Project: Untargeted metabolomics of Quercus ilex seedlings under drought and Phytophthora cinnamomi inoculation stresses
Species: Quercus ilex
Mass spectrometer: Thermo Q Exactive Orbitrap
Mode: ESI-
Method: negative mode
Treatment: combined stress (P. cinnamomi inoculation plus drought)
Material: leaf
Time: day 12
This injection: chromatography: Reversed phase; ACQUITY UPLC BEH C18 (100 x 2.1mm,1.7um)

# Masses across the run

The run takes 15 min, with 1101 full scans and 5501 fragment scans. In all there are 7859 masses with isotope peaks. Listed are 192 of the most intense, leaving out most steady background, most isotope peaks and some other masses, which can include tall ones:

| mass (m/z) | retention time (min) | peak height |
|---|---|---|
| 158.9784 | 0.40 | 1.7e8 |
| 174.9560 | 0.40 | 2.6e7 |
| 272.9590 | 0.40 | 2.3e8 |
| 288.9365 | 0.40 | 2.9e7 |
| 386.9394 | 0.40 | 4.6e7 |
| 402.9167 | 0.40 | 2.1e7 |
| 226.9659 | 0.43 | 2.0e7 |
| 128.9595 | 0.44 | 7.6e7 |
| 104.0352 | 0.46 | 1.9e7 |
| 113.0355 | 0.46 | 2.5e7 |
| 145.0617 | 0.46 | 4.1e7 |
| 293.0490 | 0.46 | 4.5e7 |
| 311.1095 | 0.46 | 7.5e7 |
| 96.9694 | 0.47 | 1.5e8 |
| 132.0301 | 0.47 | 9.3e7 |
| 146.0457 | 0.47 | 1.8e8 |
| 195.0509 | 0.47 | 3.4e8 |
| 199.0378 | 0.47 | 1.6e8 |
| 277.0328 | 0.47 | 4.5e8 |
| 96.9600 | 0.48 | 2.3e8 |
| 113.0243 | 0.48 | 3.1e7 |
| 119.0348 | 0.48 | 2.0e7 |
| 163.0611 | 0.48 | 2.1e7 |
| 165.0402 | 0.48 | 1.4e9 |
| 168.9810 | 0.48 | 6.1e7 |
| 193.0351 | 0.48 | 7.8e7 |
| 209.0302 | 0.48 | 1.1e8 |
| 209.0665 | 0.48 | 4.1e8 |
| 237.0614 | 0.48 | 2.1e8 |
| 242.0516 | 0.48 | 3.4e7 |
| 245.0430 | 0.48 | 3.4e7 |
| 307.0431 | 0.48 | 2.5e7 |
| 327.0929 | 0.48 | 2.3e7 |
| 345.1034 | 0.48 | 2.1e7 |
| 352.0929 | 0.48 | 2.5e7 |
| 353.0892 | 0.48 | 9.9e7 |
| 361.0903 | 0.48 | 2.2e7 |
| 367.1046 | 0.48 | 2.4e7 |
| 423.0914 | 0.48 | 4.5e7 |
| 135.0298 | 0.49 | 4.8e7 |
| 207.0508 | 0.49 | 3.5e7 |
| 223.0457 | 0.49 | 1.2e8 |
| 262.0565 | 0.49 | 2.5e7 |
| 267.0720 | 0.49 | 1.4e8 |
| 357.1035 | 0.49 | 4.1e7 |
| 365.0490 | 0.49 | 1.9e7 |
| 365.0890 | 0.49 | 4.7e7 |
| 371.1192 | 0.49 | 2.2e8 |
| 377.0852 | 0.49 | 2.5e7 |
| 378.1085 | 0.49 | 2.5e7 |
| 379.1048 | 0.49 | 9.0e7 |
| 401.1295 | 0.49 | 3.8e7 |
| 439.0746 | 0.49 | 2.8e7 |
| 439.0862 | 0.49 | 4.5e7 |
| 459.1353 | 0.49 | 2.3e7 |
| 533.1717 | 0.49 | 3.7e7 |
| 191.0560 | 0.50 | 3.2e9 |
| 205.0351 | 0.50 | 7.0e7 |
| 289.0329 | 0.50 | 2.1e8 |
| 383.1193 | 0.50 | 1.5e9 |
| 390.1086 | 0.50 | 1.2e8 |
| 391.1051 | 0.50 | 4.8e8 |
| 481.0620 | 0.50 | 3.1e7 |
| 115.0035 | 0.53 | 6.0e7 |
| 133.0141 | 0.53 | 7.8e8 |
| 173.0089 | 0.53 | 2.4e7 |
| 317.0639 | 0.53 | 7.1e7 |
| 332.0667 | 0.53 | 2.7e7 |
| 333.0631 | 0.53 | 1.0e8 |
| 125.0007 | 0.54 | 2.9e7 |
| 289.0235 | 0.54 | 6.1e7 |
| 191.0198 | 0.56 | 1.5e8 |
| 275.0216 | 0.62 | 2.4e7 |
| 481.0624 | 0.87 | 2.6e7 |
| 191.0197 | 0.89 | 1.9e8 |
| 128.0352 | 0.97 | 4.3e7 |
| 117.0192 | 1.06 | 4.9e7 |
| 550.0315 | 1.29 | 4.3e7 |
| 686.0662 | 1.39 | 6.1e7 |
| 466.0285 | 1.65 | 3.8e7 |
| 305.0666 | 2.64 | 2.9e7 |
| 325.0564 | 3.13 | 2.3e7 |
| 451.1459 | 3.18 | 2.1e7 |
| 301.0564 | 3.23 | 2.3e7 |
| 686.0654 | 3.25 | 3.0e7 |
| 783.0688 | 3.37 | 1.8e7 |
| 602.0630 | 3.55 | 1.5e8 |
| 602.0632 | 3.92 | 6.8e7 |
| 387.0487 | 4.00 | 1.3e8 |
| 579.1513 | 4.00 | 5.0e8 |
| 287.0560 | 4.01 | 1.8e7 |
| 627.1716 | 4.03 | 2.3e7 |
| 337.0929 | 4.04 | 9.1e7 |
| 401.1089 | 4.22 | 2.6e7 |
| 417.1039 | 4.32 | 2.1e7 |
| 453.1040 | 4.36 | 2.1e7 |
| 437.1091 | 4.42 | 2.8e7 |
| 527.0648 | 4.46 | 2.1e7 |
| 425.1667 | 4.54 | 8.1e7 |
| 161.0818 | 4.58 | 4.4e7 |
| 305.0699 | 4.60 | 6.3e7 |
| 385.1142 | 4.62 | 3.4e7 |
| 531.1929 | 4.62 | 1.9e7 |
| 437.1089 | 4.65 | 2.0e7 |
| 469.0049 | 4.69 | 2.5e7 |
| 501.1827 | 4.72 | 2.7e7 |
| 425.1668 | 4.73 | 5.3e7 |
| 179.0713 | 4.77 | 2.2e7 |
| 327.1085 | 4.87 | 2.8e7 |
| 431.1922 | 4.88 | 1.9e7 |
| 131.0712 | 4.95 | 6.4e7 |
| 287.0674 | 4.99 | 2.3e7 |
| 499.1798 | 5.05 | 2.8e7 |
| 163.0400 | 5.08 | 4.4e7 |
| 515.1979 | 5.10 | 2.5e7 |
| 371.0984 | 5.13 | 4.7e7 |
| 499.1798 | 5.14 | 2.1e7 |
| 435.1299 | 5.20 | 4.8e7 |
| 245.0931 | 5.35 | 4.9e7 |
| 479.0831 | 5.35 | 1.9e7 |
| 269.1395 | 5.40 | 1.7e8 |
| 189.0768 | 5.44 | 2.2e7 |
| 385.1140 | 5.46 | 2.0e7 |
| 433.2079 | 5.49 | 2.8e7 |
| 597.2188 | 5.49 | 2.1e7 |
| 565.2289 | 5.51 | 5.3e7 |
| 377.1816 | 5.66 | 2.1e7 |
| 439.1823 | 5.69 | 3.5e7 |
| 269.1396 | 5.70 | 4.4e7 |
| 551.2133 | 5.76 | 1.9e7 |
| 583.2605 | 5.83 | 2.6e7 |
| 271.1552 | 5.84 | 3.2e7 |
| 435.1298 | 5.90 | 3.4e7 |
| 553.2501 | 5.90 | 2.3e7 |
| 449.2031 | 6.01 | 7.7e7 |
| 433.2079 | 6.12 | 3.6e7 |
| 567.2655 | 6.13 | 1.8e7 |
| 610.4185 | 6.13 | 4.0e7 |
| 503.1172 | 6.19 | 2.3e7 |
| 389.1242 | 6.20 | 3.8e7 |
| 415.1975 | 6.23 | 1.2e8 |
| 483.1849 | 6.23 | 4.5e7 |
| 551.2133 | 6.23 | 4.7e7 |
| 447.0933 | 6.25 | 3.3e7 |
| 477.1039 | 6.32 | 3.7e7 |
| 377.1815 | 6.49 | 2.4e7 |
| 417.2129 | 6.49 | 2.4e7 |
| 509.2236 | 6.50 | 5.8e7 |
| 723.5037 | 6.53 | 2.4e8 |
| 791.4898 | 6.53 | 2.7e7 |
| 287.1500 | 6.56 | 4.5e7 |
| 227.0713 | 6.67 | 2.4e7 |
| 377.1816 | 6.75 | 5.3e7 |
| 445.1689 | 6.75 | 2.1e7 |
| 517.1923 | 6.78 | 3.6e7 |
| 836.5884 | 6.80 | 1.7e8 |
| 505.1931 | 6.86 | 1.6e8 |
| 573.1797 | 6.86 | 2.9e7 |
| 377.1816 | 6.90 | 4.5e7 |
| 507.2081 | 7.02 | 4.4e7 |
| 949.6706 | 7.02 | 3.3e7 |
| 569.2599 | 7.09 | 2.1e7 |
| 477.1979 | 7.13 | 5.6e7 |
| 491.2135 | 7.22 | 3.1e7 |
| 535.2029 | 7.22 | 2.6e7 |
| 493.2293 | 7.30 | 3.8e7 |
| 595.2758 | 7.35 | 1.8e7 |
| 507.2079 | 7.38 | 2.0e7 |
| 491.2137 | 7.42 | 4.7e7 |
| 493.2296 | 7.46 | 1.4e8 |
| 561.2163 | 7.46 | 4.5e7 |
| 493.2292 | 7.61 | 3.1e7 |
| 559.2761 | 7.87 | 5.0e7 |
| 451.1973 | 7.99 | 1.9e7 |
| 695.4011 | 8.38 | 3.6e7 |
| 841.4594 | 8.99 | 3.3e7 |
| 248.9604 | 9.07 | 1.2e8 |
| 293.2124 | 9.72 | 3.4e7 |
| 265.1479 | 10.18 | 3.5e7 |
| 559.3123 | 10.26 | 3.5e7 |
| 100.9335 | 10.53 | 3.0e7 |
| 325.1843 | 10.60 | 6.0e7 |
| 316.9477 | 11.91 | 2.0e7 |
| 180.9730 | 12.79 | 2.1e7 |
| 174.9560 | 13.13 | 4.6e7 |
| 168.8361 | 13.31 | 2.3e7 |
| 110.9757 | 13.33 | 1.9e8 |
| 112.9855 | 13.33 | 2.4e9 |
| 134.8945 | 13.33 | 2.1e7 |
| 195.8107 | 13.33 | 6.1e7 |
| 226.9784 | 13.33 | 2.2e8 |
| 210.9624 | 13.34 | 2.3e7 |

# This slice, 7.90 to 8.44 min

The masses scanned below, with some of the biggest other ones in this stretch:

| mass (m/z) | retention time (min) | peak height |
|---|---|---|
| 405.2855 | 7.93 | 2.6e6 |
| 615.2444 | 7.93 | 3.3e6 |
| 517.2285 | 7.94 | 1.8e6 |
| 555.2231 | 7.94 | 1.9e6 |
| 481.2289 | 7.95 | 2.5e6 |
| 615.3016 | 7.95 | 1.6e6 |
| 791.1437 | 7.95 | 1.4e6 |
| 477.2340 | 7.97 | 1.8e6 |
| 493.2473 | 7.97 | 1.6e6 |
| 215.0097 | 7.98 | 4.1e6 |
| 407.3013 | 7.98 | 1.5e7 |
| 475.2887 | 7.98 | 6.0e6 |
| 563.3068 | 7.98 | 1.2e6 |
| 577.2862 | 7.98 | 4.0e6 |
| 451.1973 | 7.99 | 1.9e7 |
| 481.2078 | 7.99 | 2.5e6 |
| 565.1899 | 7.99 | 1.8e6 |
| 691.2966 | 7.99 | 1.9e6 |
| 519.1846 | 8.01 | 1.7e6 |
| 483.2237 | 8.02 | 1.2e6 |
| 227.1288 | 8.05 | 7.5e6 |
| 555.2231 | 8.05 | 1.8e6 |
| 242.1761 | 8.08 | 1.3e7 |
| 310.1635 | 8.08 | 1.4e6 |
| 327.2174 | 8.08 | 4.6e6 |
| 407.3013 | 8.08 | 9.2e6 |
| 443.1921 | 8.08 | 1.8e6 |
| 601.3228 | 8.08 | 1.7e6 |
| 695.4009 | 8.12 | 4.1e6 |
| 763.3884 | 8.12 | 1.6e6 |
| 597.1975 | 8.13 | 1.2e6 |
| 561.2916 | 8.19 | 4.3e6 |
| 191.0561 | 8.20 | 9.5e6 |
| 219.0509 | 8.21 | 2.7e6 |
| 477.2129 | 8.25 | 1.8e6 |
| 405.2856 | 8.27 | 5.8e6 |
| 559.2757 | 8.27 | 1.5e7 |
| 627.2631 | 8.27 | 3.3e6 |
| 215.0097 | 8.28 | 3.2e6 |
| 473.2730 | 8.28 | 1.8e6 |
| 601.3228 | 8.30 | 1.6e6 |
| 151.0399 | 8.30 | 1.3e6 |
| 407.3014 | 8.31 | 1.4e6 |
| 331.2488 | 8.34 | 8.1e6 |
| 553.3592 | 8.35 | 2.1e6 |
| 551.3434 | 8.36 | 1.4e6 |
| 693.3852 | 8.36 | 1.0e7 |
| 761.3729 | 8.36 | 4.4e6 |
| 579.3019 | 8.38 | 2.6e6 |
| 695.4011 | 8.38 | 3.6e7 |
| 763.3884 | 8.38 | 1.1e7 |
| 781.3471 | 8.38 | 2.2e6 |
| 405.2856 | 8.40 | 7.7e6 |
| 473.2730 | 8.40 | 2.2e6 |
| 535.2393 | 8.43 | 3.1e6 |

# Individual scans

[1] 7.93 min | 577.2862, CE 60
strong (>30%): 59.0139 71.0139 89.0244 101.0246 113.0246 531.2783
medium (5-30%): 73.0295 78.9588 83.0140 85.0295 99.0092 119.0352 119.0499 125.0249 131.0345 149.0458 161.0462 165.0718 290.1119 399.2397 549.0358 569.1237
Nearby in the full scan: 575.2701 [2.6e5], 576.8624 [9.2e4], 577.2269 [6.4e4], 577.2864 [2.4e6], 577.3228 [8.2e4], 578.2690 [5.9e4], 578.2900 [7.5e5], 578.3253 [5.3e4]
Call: Ion formula C27H45O13-; adduct and structure open. Estimated probability 1.00.
Peaks:
  59.0139 C2H3O2-
  71.0139 C3H3O2-
  73.0295 C3H5O2-
  83.0140 C4H3O2-
  85.0295 C4H5O2-
  89.0244 C3H5O3-
  99.0092 C4H3O3-
  101.0246 C4H5O3-
  113.0246 C5H5O3-
  119.0352 C4H7O4-
  119.0499 C8H7O-
  125.0249 C6H5O3-
  131.0345 C5H7O4-
  149.0458 C5H9O5-
  161.0462 C6H9O5-
  165.0718 C13H9-
  399.2397 C21H35O7-

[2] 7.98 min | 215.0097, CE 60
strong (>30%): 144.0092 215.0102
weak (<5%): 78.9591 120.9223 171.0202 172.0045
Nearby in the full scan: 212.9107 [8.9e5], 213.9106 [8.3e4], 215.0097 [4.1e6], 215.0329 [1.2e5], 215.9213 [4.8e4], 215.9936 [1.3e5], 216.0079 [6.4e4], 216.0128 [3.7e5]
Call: Likely formula C10H4N2O4 ([M-H]-, ion C10H3N2O4-). Estimated probability 0.99.
Possible structures for C10H4N2O4 [M-H]- (probability):
  pyrrolo[3,4-f]isoindole-1,3,5,7-tetrone, O=c1[nH]c(=O)c2cc3c(=O)[nH]c(=O)c3cc12, p=0.49
  pyrrolo[3,4-e]isoindole-1,3,6,8-tetrone, O=c1[nH]c(=O)c2c1ccc1c(=O)[nH]c(=O)c12, p=0.11
  3,5-diiminofuro[3,4-f][2]benzofuran-1,7-dione, N=c1oc(=O)c2cc3c(=O)oc(=N)c3cc12, p=0.04
  other, p=0.36

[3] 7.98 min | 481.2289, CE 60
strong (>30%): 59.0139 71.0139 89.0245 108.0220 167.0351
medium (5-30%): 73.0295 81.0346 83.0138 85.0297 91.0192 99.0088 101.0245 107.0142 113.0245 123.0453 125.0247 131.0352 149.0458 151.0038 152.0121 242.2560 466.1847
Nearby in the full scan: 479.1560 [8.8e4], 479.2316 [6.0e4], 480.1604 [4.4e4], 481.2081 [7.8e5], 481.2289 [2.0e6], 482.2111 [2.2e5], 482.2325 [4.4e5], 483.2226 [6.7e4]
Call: Ion formula C21H37O12-; adduct and structure open. Estimated probability 0.91.
Peaks:
  59.0139 C2H3O2-
  71.0139 C3H3O2-
  73.0295 C3H5O2-
  81.0346 C5H5O-
  83.0138 C4H3O2-
  85.0297 C4H5O2-
  89.0245 C3H5O3-
  99.0088 C4H3O3-
  101.0245 C4H5O3-
  108.0220 C6H4O2-•
  113.0245 C5H5O3-
  123.0453 C7H7O2-
  125.0247 C6H5O3-
  131.0352 C5H7O4-
  149.0458 C5H9O5-
  152.0121 C7H4O4-•
  167.0351 C8H7O4-

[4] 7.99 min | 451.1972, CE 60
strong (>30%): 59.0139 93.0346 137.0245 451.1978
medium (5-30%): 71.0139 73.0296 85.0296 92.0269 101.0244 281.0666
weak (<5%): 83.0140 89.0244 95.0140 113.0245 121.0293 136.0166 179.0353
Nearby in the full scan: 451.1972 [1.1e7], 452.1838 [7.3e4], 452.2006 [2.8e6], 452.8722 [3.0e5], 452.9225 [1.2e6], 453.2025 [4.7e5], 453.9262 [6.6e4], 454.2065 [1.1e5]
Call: Ion formula C23H31O9-; adduct and structure open. Estimated probability 1.00.
Peaks:
  59.0139 C2H3O2-
  71.0139 C3H3O2-
  73.0296 C3H5O2-
  83.0140 C4H3O2-
  85.0296 C4H5O2-
  89.0244 C3H5O3-
  92.0269 C6H4O-•
  93.0346 C6H5O-
  101.0244 C4H5O3-
  113.0245 C5H5O3-
  137.0245 C7H5O3-
  281.0666 C13H13O7-
  451.1978 C23H31O9- (precursor)

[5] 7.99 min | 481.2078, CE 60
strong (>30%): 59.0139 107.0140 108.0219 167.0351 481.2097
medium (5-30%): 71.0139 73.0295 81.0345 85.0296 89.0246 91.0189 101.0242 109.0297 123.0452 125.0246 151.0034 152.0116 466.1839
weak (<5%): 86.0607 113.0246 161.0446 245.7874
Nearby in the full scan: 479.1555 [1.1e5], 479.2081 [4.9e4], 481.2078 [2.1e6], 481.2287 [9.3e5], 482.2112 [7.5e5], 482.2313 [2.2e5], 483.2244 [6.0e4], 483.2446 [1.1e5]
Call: Likely formula C24H34O10 ([M-H]-, ion C24H33O10-). Estimated probability 0.99.
Possible structures for C24H34O10 [M-H]- (probability):
  COc1cc(C(=O)OCC2OC(OC3CC4CCC3(C)OC4(C)C)C(O)C(O)C2O)ccc1O (in silico), p=0.13
  other, p=0.87
Peaks:
  59.0139 C2H3O2-
  71.0139 C3H3O2-
  73.0295 C3H5O2-
  81.0345 C5H5O-
  85.0296 C4H5O2-
  89.0246 C3H5O3-
  101.0242 C4H5O3-
  108.0219 C6H4O2-•
  109.0297 C6H5O2-
  113.0246 C5H5O3-
  123.0452 C7H7O2-
  125.0246 C6H5O3-
  152.0116 C7H4O4-•
  167.0351 C8H7O4-
  481.2097 C24H33O10- (precursor)

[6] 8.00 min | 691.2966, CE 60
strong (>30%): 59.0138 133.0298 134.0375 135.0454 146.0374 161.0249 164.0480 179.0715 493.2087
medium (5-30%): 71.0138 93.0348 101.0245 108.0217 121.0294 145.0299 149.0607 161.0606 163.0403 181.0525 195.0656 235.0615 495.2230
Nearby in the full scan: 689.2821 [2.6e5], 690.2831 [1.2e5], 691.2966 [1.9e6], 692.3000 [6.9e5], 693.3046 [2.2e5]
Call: Tentative composition C35H47O14-. Estimated probability 0.63.
Peaks:
  59.0138 C2H3O2-
  71.0138 C3H3O2-
  93.0348 C6H5O-
  101.0245 C4H5O3-
  108.0217 C6H4O2-•
  121.0294 C7H5O2-
  133.0298 C8H5O2-
  134.0375 C8H6O2-•
  135.0454 C8H7O2-
  145.0299 C9H5O2-
  146.0374 C9H6O2-•
  149.0607 C9H9O2-
  161.0249 C9H5O3-
  161.0606 C10H9O2-
  163.0403 C9H7O3-
  164.0480 C9H8O3-•
  179.0715 C10H11O3-
  195.0656 C10H11O4-
  235.0615 C12H11O5-
  493.2087 C25H33O10-
  495.2230 C25H35O10-

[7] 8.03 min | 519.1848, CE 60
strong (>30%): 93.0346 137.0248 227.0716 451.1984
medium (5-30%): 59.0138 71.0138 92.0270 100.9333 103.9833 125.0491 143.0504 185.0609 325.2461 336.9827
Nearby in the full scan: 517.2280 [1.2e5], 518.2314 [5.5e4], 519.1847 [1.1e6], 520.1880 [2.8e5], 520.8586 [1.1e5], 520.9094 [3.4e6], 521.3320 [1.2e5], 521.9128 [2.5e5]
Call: Comes out with scan 4, and the two masses fit one molecule, C23H32O9, as [M-H]- there and [M-H+HCOONa]- here. So this ion is probably C24H32NaO11-.
Peaks:
  59.0138 C2H3O2-
  71.0138 C3H3O2-
  92.0270 C6H4O-•
  93.0346 C6H5O-
  137.0248 C7H5O3-
  143.0504 C10H7O-
  185.0609 C12H9O2-
  227.0716 C14H11O3-
  451.1984 C23H31O9- (loss of CHNaO2)

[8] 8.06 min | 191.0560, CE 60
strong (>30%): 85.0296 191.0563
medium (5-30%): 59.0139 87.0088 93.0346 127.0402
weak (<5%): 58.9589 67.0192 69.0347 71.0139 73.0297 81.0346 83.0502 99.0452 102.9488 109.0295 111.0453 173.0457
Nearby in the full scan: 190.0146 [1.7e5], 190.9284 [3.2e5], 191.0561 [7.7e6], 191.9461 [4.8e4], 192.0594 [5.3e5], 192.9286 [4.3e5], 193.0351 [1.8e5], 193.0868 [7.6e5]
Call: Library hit: Quinic acid; C7H12O6; [M-H]-; O=C(O)C1(O)CC(O)C(O)C(O)C1.
Peaks:
  59.0139 C2H3O2- acetate or sugar cross-ring ion
  67.0192 C4H3O-
  69.0347 C4H5O-
  71.0139 C3H3O2-
  73.0297 C3H5O2-
  81.0346 C5H5O-
  83.0502 C5H7O-
  85.0296 C4H5O2-
  87.0088 C3H3O3-
  93.0346 C6H5O-
  99.0452 C5H7O2- (loss of C2H4O4)
  109.0295 C6H5O2-
  111.0453 C6H7O2- (loss of CH4O4)
  127.0402 C6H7O3- (loss of CH2O2 + H2O)
  173.0457 C7H9O5- (loss of H2O)
  191.0563 C7H11O6- (precursor)

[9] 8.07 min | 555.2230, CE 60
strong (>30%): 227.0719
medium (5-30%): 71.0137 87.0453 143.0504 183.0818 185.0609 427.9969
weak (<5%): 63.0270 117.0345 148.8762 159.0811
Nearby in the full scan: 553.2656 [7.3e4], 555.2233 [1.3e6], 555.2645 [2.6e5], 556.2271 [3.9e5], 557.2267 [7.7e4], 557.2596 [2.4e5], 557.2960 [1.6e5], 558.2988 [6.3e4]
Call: Tentative composition C30H35O10-. Estimated probability 0.59.
Peaks:
  71.0137 C3H3O2-
  87.0453 C4H7O2-
  143.0504 C10H7O-
  159.0811 C11H11O-
  183.0818 C13H11O-
  185.0609 C12H9O2-
  227.0719 C14H11O3-

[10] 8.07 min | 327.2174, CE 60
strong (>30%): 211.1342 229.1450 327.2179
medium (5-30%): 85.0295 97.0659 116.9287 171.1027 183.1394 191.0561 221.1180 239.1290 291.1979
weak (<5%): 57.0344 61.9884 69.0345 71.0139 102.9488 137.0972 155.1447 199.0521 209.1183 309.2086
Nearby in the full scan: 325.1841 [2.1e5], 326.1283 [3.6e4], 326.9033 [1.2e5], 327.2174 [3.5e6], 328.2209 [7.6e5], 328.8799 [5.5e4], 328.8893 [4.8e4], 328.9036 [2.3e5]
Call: C18H32O5, [M-H]-: FA 18:2;O3 or an isomer (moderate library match). Only the carbons, unsaturation and extra oxygens of the chain are known.
Peaks:
  85.0295 C4H5O2-
  97.0659 C6H9O-
  137.0972 C9H13O-
  171.1027 C9H15O3-
  183.1394 C11H19O2-
  209.1183 C12H17O3-
  211.1342 C12H19O3-
  229.1450 C12H21O4- (loss of C6H10O)
  239.1290 C13H19O4- (loss of C5H12O)
  327.2179 C18H31O5- (precursor)

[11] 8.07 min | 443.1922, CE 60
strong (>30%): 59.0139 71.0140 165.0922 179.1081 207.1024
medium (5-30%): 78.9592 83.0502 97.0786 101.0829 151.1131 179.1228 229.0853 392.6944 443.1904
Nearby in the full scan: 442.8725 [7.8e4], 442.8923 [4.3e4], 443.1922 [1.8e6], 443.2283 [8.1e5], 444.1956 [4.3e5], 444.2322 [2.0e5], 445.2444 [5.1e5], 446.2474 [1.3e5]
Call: Tentative composition C21H31O10-. Estimated probability 0.79.
Peaks:
  59.0139 C2H3O2-
  71.0140 C3H3O2-
  83.0502 C5H7O-
  151.1131 C10H15O-
  165.0922 C10H13O2-
  179.1081 C11H15O2-
  207.1024 C12H15O3-
  443.1904 C21H31O10- (precursor)

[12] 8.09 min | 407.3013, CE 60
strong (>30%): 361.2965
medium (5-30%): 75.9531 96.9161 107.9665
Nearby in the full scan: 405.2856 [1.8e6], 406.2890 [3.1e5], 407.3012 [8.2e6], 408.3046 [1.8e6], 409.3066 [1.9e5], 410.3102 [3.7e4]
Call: Ion formula C21H43O7-; adduct and structure open. Estimated probability 0.92.
Peaks:
  361.2965 C20H41O5- (loss of CH2O2)

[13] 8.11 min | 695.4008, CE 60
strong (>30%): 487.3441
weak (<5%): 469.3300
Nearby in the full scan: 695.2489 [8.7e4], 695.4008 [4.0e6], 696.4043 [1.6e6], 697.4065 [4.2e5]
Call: Likely formula C36H58O10 ([M+HCOO]-, ion C37H59O12-). Estimated probability 0.98.
Possible structures for C36H58O10 [M+HCOO]- (probability):
  Pedunculoside, CC1CCC2(C(=O)OC3OC(CO)C(O)C(O)C3O)CCC3(C)C(=CCC4C5(C)CCC(O)C(C)(CO)C5CCC43C)C2C1(C)O, p=0.19
  Rosamultin, CC1CCC2(C(=O)OC3OC(CO)C(O)C(O)C3O)CCC3(C)C(=CCC4C5(C)CC(O)C(O)C(C)(C)C5CCC43C)C2C1(C)O, p=0.09
  other, p=0.72
Peaks:
  487.3441 C30H47O5-

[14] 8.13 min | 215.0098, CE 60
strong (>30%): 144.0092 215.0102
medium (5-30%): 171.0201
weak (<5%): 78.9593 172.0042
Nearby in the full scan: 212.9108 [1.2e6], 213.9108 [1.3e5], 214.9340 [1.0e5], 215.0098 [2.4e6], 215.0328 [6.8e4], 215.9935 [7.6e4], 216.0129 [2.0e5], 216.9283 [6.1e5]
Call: Likely formula C10H4N2O4 ([M-H]-, ion C10H3N2O4-). Estimated probability 0.99.
Possible structures for C10H4N2O4 [M-H]- (probability):
  pyrrolo[3,4-f]isoindole-1,3,5,7-tetrone, O=c1[nH]c(=O)c2cc3c(=O)[nH]c(=O)c3cc12, p=0.49
  pyrrolo[3,4-e]isoindole-1,3,6,8-tetrone, O=c1[nH]c(=O)c2c1ccc1c(=O)[nH]c(=O)c12, p=0.11
  3,5-diiminofuro[3,4-f][2]benzofuran-1,7-dione, N=c1oc(=O)c2cc3c(=O)oc(=N)c3cc12, p=0.04
  other, p=0.36

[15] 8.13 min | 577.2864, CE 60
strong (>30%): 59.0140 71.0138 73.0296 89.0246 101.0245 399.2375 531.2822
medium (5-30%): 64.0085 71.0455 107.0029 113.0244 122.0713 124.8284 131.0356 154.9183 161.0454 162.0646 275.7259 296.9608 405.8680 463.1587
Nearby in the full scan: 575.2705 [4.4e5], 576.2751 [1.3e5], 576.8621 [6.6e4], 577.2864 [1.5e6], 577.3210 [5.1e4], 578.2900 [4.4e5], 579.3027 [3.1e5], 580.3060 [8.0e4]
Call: Ion formula C27H45O13-; adduct and structure open. Estimated probability 1.00.
Peaks:
  59.0140 C2H3O2-
  71.0138 C3H3O2-
  73.0296 C3H5O2-
  89.0246 C3H5O3-
  101.0245 C4H5O3-
  113.0244 C5H5O3-
  131.0356 C5H7O4-
  161.0454 C6H9O5-
  531.2822 C26H43O11- (loss of CH2O2)

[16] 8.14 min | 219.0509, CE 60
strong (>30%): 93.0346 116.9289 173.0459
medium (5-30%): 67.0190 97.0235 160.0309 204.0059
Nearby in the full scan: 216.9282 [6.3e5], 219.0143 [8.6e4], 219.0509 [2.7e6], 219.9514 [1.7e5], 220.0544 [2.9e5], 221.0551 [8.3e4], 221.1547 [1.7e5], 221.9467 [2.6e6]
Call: Ion formula C8H11O7-; adduct and structure open. Estimated probability 1.00.
Peaks:
  67.0190 C4H3O-
  93.0346 C6H5O-
  173.0459 C7H9O5- (loss of CH2O2)

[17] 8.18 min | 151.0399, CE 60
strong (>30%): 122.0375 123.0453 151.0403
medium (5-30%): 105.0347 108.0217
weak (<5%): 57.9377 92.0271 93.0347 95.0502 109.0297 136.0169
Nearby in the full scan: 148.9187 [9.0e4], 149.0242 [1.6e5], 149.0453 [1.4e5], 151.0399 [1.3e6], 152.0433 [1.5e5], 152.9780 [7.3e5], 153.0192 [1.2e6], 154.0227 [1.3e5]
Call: Ion formula C8H7O3-; adduct and structure open. Estimated probability 1.00.
Peaks:
  105.0347 C7H5O- (loss of CH2O2)
  109.0297 C6H5O2- (loss of C2H2O)
  122.0375 C7H6O2-•
  123.0453 C7H7O2- (loss of CO)
  151.0403 C8H7O3- (precursor)

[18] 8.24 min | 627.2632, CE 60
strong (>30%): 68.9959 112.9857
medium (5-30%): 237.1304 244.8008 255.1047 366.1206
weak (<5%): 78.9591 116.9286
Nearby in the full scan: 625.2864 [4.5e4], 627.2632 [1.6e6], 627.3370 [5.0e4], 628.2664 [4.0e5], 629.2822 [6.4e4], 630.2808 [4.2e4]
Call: Ion formula C28H44NaO14-; adduct and structure open. Another ion of the same compound would help confirm this. Estimated probability 0.90.
Peaks:
  68.9959 CH2NaO2-
  112.9857 C2H2NaO4-

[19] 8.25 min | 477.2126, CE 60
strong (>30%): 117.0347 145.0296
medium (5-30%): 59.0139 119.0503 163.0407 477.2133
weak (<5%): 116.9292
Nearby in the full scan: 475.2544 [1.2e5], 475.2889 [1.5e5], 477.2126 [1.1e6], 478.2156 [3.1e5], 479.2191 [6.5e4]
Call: Likely formula C25H34O9 ([M-H]-, ion C25H33O9-). Estimated probability 0.97.
Peaks:
  59.0139 C2H3O2-
  117.0347 C8H5O-
  119.0503 C8H7O-
  145.0296 C9H5O2-
  163.0407 C9H7O3-
  477.2133 C25H33O9- (precursor)

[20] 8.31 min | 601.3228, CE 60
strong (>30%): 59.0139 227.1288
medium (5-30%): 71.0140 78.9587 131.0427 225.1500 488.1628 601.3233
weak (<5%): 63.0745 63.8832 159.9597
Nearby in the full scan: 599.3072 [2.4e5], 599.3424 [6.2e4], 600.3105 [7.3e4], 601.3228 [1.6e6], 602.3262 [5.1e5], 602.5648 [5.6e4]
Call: Tentative composition C30H49O12-. Estimated probability 0.53.
Peaks:
  59.0139 C2H3O2-
  71.0140 C3H3O2-
  225.1500 C13H21O3-
  227.1288 C12H19O4-
  601.3233 C30H49O12- (precursor)

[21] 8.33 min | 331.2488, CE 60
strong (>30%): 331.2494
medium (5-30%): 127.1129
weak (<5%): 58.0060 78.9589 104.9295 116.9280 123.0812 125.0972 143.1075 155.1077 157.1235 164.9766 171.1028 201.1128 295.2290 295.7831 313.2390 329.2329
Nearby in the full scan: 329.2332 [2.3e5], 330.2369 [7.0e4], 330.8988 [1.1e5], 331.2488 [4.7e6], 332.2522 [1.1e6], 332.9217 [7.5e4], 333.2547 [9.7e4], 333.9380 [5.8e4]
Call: Likely formula C18H36O5 ([M-H]-, ion C18H35O5-). Estimated probability 0.98.
Peaks:
  123.0812 C8H11O-
  125.0972 C8H13O-
  127.1129 C8H15O-
  143.1075 C8H15O2-
  155.1077 C9H15O2-
  157.1235 C9H17O2-
  171.1028 C9H15O3-
  201.1128 C10H17O4-
  295.2290 C18H31O3- (loss of 2 H2O)
  313.2390 C18H33O4- (loss of H2O)
  331.2494 C18H35O5- (precursor)

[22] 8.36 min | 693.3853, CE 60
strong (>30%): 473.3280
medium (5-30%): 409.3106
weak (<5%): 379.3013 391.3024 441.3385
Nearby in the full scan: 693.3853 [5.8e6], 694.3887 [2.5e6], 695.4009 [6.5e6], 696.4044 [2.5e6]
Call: Ion formula C37H57O12-; adduct and structure open. Estimated probability 0.99. Class: Prenol lipids.
Peaks:
  379.3013 C27H39O-
  409.3106 C28H41O2-
  473.3280 C29H45O5-

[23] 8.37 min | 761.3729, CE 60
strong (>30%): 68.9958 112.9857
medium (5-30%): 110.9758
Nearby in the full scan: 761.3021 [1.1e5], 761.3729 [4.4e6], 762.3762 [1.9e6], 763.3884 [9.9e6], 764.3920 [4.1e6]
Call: Ion formula C38H58NaO14-; adduct and structure open. Another ion of the same compound would help confirm this. Estimated probability 0.96.
Peaks:
  68.9958 CH2NaO2-
  112.9857 C2H2NaO4-

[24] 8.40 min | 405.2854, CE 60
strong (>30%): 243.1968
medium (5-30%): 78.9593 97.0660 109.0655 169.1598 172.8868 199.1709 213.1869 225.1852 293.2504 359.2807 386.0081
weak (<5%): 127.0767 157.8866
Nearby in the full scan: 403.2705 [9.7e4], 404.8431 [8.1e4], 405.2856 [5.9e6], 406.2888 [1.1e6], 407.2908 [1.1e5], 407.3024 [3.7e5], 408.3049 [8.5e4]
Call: Ion formula C21H41O7-; adduct and structure open. Estimated probability 0.97.
Peaks:
  97.0660 C6H9O-
  109.0655 C7H9O-
  127.0767 C7H11O2-
  169.1598 C11H21O-
  199.1709 C12H23O2-
  213.1869 C13H25O2-
  225.1852 C14H25O2-
  243.1968 C14H27O3-
  359.2807 C20H39O5- (loss of CH2O2)

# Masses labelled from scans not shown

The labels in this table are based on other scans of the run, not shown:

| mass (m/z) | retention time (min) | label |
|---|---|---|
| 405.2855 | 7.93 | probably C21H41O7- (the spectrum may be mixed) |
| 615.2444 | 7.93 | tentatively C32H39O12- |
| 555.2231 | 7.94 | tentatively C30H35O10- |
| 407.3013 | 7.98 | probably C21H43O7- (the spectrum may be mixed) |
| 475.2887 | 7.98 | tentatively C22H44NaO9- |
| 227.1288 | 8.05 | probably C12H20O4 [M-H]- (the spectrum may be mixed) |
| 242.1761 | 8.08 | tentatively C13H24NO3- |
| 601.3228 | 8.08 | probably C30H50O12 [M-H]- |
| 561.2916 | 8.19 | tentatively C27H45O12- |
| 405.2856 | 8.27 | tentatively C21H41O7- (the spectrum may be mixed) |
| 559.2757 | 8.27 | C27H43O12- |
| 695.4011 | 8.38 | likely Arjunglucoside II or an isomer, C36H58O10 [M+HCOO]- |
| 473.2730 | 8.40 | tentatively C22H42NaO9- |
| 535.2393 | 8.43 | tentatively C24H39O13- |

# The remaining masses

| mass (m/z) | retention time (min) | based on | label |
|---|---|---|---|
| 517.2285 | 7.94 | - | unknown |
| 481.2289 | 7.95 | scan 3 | C21H37O12- |
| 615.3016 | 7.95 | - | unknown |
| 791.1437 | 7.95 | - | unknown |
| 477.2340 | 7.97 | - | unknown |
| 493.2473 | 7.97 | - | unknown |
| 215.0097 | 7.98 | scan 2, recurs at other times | probably C10H4N2O4 [M-H]- (perhaps background, or a peak's tail) |
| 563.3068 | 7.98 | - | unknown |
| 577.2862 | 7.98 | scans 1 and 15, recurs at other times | C27H45O13- (perhaps background, or a peak's tail) |
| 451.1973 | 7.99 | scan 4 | C23H31O9-, which with 519.1846 and 565.1899 fits [M-H]- of C23H32O9 |
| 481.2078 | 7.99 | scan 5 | probably C24H34O10 [M-H]- |
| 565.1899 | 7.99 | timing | probably [M+CF3COO]- of the molecule that gives 451.1973 (C23H32O9) |
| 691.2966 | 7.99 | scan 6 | tentatively C35H47O14- |
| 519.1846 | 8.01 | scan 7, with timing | probably [M-H+HCOONa]- of the molecule that gives 451.1973 (C23H32O9) |
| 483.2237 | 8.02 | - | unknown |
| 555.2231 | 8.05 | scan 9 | tentatively C30H35O10- |
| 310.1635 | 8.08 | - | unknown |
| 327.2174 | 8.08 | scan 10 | tentatively FA 18:2;O3 or an isomer, C18H32O5 [M-H]- |
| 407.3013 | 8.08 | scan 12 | C21H43O7- |
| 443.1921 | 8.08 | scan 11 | tentatively C21H31O10- |
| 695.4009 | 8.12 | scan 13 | probably C36H58O10 [M+HCOO]- |
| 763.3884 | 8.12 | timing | probably [M+HCOO+HCOONa]- of the molecule that gives 695.4009 (C36H58O10) |
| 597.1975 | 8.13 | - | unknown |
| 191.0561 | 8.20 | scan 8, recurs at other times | putatively Quinic acid, C7H12O6 [M-H]- (perhaps background, or a peak's tail) |
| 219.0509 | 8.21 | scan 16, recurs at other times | C8H11O7- (perhaps background, or a peak's tail) |
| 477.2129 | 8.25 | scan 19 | probably C25H34O9 [M-H]- |
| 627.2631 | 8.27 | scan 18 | probably C28H44NaO14- |
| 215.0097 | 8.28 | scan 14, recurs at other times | probably C10H4N2O4 [M-H]- (perhaps background, or a peak's tail) |
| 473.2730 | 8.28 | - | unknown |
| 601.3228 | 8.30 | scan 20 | tentatively C30H49O12- |
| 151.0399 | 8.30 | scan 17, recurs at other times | C8H7O3- (perhaps background, or a peak's tail) |
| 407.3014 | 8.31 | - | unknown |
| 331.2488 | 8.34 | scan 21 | probably C18H36O5 [M-H]- |
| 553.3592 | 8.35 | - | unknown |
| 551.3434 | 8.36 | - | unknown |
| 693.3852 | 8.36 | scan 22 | C37H57O12- |
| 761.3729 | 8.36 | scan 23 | probably C38H58NaO14- |
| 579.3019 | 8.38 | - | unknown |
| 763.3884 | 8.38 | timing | probably [M+HCOO+HCOONa]- of the molecule that gives 695.4011 (likely Arjunglucoside II or an isomer) |
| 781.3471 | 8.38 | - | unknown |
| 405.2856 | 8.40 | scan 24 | C21H41O7- |

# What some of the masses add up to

- At 7.99 min, 3 masses probably come from one molecule, C23H32O9: 451.1973 [M-H]-, 519.1846 [M-H+HCOONa]- and 565.1899 [M+CF3COO]-.
- At 8.12 min, 2 masses probably come from one molecule, C36H58O10: 695.4009 [M+HCOO]- and 763.3884 [M+HCOO+HCOONa]-.
- At 8.38 min, 2 masses probably come from one molecule, likely Arjunglucoside II or an isomer (C36H58O10): 695.4011 [M+HCOO]- and 763.3884 [M+HCOO+HCOONa]-.